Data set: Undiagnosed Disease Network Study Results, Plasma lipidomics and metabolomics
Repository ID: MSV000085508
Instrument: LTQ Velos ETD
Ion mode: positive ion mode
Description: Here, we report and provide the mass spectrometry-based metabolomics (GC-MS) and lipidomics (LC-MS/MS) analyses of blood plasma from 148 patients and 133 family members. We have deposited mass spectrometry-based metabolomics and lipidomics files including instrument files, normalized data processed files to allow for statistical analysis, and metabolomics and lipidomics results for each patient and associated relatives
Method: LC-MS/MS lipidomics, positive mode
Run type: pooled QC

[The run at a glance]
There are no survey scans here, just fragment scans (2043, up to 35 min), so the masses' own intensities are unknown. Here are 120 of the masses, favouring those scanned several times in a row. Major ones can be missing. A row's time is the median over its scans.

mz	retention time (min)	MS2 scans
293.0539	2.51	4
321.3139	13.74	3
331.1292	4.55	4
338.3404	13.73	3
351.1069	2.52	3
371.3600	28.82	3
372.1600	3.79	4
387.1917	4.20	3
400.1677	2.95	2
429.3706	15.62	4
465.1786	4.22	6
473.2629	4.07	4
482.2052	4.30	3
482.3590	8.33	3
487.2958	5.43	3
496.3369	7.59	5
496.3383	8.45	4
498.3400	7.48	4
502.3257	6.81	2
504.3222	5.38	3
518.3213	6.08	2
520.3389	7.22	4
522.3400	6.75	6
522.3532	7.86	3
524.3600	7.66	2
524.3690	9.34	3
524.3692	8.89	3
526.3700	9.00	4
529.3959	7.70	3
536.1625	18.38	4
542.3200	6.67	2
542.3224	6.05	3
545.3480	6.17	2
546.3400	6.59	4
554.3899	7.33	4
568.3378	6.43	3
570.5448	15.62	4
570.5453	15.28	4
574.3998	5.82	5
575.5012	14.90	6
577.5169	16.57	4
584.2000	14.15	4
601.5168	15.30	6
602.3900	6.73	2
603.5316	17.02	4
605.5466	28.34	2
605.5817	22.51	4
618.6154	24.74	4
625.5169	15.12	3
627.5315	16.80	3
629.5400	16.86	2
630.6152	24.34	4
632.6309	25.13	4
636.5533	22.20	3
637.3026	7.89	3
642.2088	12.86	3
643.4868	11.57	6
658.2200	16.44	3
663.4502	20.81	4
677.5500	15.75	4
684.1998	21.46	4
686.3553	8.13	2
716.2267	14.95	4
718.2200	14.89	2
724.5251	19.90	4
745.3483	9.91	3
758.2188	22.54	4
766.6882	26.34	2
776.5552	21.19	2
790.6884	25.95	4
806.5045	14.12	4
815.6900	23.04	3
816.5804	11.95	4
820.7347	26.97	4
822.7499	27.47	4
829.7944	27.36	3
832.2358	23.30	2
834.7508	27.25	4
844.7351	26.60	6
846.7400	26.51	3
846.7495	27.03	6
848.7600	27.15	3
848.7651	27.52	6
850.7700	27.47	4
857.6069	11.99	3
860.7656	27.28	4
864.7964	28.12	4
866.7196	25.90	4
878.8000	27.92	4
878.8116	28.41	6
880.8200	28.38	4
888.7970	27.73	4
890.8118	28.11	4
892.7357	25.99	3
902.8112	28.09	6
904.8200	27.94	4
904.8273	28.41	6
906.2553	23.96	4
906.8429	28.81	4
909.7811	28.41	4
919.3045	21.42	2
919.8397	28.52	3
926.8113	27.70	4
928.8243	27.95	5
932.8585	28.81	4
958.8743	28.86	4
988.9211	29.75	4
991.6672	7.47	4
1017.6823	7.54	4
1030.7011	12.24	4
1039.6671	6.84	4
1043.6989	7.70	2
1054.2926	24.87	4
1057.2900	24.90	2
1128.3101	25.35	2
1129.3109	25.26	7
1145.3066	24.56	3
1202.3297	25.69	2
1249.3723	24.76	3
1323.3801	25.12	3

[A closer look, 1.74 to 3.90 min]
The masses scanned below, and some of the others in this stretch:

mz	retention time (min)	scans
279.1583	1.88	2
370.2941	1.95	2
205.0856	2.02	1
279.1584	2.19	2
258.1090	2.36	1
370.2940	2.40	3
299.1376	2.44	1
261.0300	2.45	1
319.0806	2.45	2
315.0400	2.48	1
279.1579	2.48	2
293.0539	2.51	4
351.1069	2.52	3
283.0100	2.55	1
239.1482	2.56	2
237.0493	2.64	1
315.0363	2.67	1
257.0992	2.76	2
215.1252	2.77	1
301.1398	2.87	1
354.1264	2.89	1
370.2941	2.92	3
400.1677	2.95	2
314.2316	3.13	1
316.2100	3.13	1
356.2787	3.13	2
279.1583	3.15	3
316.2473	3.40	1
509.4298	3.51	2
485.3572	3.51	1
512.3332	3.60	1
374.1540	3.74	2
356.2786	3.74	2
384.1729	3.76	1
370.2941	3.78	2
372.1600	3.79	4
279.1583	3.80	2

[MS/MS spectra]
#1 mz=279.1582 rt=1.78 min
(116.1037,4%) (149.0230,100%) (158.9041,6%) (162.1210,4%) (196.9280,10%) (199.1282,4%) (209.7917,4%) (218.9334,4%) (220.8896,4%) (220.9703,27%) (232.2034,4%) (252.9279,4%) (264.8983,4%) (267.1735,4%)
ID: C16H23O4+; most likely C16H22O4 as [M+H]+. No structure assigned. Estimated probability 0.71. Class: Benzene and substituted derivatives. This scan alone may not settle the call.
Peak formulas, by exact mass: 149.0230 C8H5O3+
Ranked candidates for C16H22O4 [M+H]+: Dibutyl phthalate, CCCCOC(=O)c1ccccc1C(=O)OCCCC: 0.22; Diisobutyl phthalate, CC(C)COC(=O)c1ccccc1C(=O)OCC(C)C: 0.06; Octyl hydrogen phthalate, CCCCCCCCOC(=O)c1ccccc1C(=O)O: 0.05; not listed: 0.67

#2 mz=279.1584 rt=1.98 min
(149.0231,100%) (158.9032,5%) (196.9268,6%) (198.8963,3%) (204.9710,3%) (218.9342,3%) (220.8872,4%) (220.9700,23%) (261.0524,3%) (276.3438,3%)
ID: C16H23O4+; most likely C16H22O4 as [M+H]+. No structure assigned. Estimated probability 0.95. Class: Benzene and substituted derivatives.
Peak formulas, by exact mass: 149.0231 C8H5O3+

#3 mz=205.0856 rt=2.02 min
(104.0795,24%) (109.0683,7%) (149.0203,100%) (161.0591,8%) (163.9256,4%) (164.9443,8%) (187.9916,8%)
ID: Tentative composition C12H13O3+. This scan alone may not settle the call. Much of the strong signal is not assigned to this ion.

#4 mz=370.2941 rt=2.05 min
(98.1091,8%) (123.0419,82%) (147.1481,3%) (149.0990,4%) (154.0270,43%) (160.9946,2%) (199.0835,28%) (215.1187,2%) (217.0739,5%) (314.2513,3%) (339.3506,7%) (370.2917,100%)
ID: Tentative composition C21H40NO4+. This scan alone may not settle the call.

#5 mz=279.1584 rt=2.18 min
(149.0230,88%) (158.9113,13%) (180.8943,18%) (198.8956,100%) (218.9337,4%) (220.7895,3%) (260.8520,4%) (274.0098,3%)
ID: Tentative composition C16H23O4+. This scan alone may not settle the call.

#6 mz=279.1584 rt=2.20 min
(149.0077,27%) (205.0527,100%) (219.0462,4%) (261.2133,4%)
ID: Tentative composition C16H23O4+. This scan alone may not settle the call. Much of the strong signal is not assigned to this ion.

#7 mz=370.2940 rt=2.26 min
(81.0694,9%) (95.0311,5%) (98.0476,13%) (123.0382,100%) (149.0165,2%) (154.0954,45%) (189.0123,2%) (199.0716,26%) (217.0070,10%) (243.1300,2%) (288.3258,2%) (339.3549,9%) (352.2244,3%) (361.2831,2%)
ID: Tentative composition C21H40NO4+. This scan alone may not settle the call. Much of the strong signal is not assigned to this ion.

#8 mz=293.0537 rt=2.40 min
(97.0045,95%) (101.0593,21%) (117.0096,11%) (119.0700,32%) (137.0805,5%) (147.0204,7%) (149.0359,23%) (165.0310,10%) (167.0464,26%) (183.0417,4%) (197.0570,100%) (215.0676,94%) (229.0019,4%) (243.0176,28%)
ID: Reads as inorganic or metal-containing ion. This scan alone may not settle the call. Estimated probability 0.77.

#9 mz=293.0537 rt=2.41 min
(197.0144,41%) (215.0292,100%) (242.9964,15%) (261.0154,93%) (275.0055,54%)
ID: Reads as inorganic or metal-containing ion. This scan alone may not settle the call. Estimated probability 0.78.

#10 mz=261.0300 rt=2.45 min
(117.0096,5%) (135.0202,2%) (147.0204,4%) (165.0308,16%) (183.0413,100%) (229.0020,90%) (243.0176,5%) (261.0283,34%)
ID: Reads as metal adduct ion. Estimated probability 0.72.

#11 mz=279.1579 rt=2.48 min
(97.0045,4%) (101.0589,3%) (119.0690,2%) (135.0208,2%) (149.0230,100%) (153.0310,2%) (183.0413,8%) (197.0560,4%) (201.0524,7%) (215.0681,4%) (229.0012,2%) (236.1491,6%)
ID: C16H23O4+; most likely C16H22O4 as [M+H]+. No structure assigned. Estimated probability 0.81. Class: Benzene and substituted derivatives.
Peak formulas, by exact mass: 149.0230 C8H5O3+
Ranked candidates for C16H22O4 [M+H]+: Diisobutyl phthalate, CC(C)COC(=O)c1ccccc1C(=O)OCC(C)C: 0.09; Octyl hydrogen phthalate, CCCCCCCCOC(=O)c1ccccc1C(=O)O: 0.07; Dibutyl phthalate, CCCCOC(=O)c1ccccc1C(=O)OCCCC: 0.06; not listed: 0.78

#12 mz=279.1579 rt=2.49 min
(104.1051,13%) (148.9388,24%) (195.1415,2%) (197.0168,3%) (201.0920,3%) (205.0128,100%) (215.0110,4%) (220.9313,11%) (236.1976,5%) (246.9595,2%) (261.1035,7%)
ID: The ion is C16H23O4+. This scan alone may not settle the call. Much of the strong signal is not assigned to this ion.

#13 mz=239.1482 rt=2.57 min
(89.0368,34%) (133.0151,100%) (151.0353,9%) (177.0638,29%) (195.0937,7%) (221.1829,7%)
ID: The ion is C10H23O6+. This scan alone may not settle the call. Much of the strong signal is not assigned to this ion.

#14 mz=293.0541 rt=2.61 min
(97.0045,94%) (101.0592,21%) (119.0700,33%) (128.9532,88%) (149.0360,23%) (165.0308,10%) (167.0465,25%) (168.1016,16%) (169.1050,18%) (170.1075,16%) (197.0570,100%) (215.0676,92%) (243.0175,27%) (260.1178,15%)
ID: Reads as inorganic or metal-containing ion. This scan alone may not settle the call. Estimated probability 0.73.

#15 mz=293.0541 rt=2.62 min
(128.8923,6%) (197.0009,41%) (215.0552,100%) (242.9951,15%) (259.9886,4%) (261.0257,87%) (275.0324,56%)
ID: Reads as inorganic or metal-containing ion. This scan alone may not settle the call. Estimated probability 0.73.

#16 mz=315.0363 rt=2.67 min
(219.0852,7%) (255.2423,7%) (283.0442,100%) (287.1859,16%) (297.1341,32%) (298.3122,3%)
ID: Reads as inorganic or metal-containing ion. This scan alone may not settle the call. Estimated probability 0.78.

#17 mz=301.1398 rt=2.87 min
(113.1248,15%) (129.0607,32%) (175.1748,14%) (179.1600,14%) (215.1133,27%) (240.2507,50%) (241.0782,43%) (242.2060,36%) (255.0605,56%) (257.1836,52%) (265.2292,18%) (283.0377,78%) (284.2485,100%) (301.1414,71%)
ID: Tentative composition C16H22NaO4+. This scan alone may not settle the call. Much of the strong signal is not assigned to this ion.

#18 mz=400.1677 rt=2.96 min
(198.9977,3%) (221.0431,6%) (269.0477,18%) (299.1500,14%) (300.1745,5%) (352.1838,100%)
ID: The ion is C21H26N3O3S+. This scan alone may not settle the call.

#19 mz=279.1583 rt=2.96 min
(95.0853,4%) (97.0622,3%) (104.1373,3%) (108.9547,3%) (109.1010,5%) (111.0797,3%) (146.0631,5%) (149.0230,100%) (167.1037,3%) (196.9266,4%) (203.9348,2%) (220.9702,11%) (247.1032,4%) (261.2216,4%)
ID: C16H23O4+; most likely C16H22O4 as [M+H]+. No structure assigned. Estimated probability 0.93. Class: Benzene and substituted derivatives.
Peak formulas, by exact mass: 149.0230 C8H5O3+; 109.1010 C8H13+; 95.0853 C7H11+

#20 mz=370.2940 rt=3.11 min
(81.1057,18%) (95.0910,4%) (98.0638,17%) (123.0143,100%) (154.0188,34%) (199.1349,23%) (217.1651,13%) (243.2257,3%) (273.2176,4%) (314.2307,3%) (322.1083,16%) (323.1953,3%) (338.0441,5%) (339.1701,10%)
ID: Tentative composition C21H40NO4+. Much of the strong signal is not assigned to this ion.

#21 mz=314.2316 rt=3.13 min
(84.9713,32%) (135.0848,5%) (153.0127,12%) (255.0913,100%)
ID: Tentative composition C17H32NO4+. This scan alone may not settle the call. Much of the strong signal is not assigned to this ion.

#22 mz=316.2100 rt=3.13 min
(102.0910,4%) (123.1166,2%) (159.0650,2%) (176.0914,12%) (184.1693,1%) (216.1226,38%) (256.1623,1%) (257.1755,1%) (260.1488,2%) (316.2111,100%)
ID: Tentatively COC(=O)CCC(=O)OCCN1C(C)(C)CC(O)CC1(C)C (C16H29NO5, [M+H]+). Estimated probability 0.64.
Peak formulas, by exact mass: 316.2111 C16H30NO5+ (precursor); 260.1488 C12H22NO5+ (C4H8 lost); 216.1226 C10H18NO4+; 176.0914 C7H14NO4+; 159.0650 C7H11O4+; 123.1166 C9H15+; 102.0910 C5H12NO+
Ranked candidates for C16H29NO5 [M+H]+: COC(=O)CCC(=O)OCCN1C(C)(C)CC(O)CC1(C)C: 0.64; C=C(CC(=O)OC)OOCCN1C(C)(C)CC(O)CC1(C)C: 0.06; COC(=O)CCC(=O)OCCN1C(C)(C)CCC(O)C1(C)C: 0.03; not listed: 0.27

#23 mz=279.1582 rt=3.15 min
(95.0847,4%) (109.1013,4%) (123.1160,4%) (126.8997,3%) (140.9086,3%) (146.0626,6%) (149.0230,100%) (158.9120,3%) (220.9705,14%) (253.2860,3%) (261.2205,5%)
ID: C16H23O4+; most likely C16H22O4 as [M+H]+. No structure assigned. Estimated probability 0.93. Class: Benzene and substituted derivatives.
Peak formulas, by exact mass: 149.0230 C8H5O3+; 123.1160 C9H15+; 109.1013 C8H13+; 95.0847 C7H11+

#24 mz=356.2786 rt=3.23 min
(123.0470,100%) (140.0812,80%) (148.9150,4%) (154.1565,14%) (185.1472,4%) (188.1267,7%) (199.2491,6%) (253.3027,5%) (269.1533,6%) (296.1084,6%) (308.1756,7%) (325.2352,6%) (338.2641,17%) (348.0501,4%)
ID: Tentative composition C20H38NO4+. Much of the strong signal is not assigned to this ion.

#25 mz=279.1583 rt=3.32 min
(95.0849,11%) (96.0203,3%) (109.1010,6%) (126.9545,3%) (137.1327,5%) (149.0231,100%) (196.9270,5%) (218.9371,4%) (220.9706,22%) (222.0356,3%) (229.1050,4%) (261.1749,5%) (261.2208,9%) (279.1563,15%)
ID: C16H23O4+; most likely C16H22O4 as [M+H]+. No structure assigned. Estimated probability 0.92. Class: Benzene and substituted derivatives.
Peak formulas, by exact mass: 279.1563 C16H23O4+ (precursor); 149.0231 C8H5O3+; 137.1327 C10H17+; 109.1010 C8H13+; 95.0849 C7H11+

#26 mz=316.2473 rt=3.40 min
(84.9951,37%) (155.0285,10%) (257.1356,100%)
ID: Tentative composition C17H34NO4+. This scan alone may not settle the call. Much of the strong signal is not assigned to this ion.

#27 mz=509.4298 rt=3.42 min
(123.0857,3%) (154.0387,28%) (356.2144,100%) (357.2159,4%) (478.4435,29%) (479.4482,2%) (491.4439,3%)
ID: Tentative composition C30H57N2O4+. This scan alone may not settle the call.

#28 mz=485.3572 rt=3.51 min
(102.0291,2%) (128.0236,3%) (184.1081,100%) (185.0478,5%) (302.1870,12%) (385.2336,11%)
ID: Tentative composition C26H49N2O6+. This scan alone may not settle the call. Estimated probability 0.63.
Peak formulas, by exact mass: 385.2336 C19H33N2O6+
Ranked candidates for C26H48N2O6 [M+H]+: CC1(C)CC(OC(=O)CCC(=O)OC2CC(C)(C)N(CCO)C(C)(C)C2)CC(C)(C)N1CCO: 0.27; CCON1C(C)(C)CC(OC(=O)CCC(=O)OC2CC(C)(C)N(OCC)C(C)(C)C2)CC1(C)C: 0.03; not listed: 0.70

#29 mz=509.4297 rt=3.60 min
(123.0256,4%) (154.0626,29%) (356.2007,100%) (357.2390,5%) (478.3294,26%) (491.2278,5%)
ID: Tentative composition C30H57N2O4+. This scan alone may not settle the call.

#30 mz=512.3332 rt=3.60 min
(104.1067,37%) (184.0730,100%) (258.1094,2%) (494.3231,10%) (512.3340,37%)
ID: Tentatively the lipid LPC 16:0;O (C24H50NO8P, [M+H]+). Estimated probability 0.99.
Peak formulas, by exact mass: 512.3340 C24H51NO8P+ (precursor); 494.3231 C24H49NO7P+ (H2O lost); 184.0730 C5H15NO4P+; 104.1067 C5H14NO+

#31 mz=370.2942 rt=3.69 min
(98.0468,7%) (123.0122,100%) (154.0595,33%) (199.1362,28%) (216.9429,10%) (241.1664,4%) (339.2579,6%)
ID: Tentative composition C21H40NO4+. This scan alone may not settle the call.

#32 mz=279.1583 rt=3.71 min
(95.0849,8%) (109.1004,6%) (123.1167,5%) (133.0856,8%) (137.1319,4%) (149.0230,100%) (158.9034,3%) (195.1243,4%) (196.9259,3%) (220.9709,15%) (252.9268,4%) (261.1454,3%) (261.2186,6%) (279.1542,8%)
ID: C16H23O4+; most likely C16H22O4 as [M+H]+. No structure assigned. Estimated probability 0.92. Class: Benzene and substituted derivatives.
Peak formulas, by exact mass: 149.0230 C8H5O3+; 137.1319 C10H17+; 123.1167 C9H15+; 109.1004 C8H13+; 95.0849 C7H11+

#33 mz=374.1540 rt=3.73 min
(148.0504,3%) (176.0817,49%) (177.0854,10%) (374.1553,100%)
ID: Tentatively Trazodone, O=c1n(CCCN2CCN(c3cccc(Cl)c3)CC2)nc2ccccn12 (C19H22ClN5O, [M+H]+). What was isolated is the M+2 isotope of that ion. Estimated probability 0.55.

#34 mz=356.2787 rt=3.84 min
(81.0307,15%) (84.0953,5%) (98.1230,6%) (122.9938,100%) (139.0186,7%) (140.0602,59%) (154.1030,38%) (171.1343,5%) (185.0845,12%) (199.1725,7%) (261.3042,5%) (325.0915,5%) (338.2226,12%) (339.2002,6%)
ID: Tentative composition C20H38NO4+. This scan alone may not settle the call.

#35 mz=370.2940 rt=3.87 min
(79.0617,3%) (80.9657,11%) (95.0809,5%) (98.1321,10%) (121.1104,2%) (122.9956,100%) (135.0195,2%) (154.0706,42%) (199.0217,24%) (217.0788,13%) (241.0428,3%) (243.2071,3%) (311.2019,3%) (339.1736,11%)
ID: Tentative composition C21H40NO4+. This scan alone may not settle the call.

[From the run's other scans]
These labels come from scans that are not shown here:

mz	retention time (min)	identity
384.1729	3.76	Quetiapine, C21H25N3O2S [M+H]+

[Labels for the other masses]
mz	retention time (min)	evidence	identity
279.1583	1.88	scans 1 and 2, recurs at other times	probably C16H22O4 [M+H]+ (perhaps background, or a peak's tail)
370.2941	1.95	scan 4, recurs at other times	tentatively C21H40NO4+ (perhaps background, or a peak's tail)
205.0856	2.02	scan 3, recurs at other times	tentatively C12H13O3+ (the spectrum may be mixed) (perhaps background, or a peak's tail)
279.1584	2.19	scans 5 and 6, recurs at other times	tentatively C16H23O4+ (perhaps background, or a peak's tail)
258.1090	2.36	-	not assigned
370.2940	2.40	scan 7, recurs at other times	tentatively C21H40NO4+ (the spectrum may be mixed) (perhaps background, or a peak's tail)
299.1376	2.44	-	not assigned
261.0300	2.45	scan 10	probably a metal adduct ion
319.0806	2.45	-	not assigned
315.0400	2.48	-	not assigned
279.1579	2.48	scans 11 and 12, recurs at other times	probably C16H22O4 [M+H]+ (perhaps background, or a peak's tail)
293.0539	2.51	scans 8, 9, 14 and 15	probably an inorganic or metal-containing ion
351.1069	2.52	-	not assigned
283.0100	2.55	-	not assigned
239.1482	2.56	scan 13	probably C10H23O6+ (the spectrum may be mixed)
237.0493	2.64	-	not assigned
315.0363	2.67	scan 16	probably an inorganic or metal-containing ion
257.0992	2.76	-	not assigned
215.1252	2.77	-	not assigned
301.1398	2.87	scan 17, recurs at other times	tentatively C16H22NaO4+ (the spectrum may be mixed) (perhaps background, or a peak's tail)
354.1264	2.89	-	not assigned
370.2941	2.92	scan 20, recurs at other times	tentatively C21H40NO4+ (the spectrum may be mixed) (perhaps background, or a peak's tail)
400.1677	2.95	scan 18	probably C21H26N3O3S+
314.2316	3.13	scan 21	tentatively C17H32NO4+ (the spectrum may be mixed)
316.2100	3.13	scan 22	tentatively COC(=O)CCC(=O)OCCN1C(C)(C)CC(O)CC1(C)C, C16H29NO5 [M+H]+, usually a lab contaminant
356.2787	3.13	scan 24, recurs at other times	tentatively C20H38NO4+ (the spectrum may be mixed) (perhaps background, or a peak's tail)
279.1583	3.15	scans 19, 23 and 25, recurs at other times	probably C16H22O4 [M+H]+ (perhaps background, or a peak's tail)
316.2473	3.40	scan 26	tentatively C17H34NO4+ (the spectrum may be mixed)
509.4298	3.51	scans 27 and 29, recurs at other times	tentatively C30H57N2O4+ (perhaps background, or a peak's tail)
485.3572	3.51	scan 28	tentatively C26H49N2O6+
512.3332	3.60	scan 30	tentatively LPC 16:0;O, C24H50NO8P [M+H]+
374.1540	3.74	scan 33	perhaps an isotope peak of C19H23ClN5O+
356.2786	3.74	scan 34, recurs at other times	tentatively C20H38NO4+ (perhaps background, or a peak's tail)
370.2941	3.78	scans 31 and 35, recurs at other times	tentatively C21H40NO4+ (perhaps background, or a peak's tail)
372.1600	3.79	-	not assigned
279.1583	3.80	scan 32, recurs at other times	probably C16H22O4 [M+H]+ (perhaps background, or a peak's tail)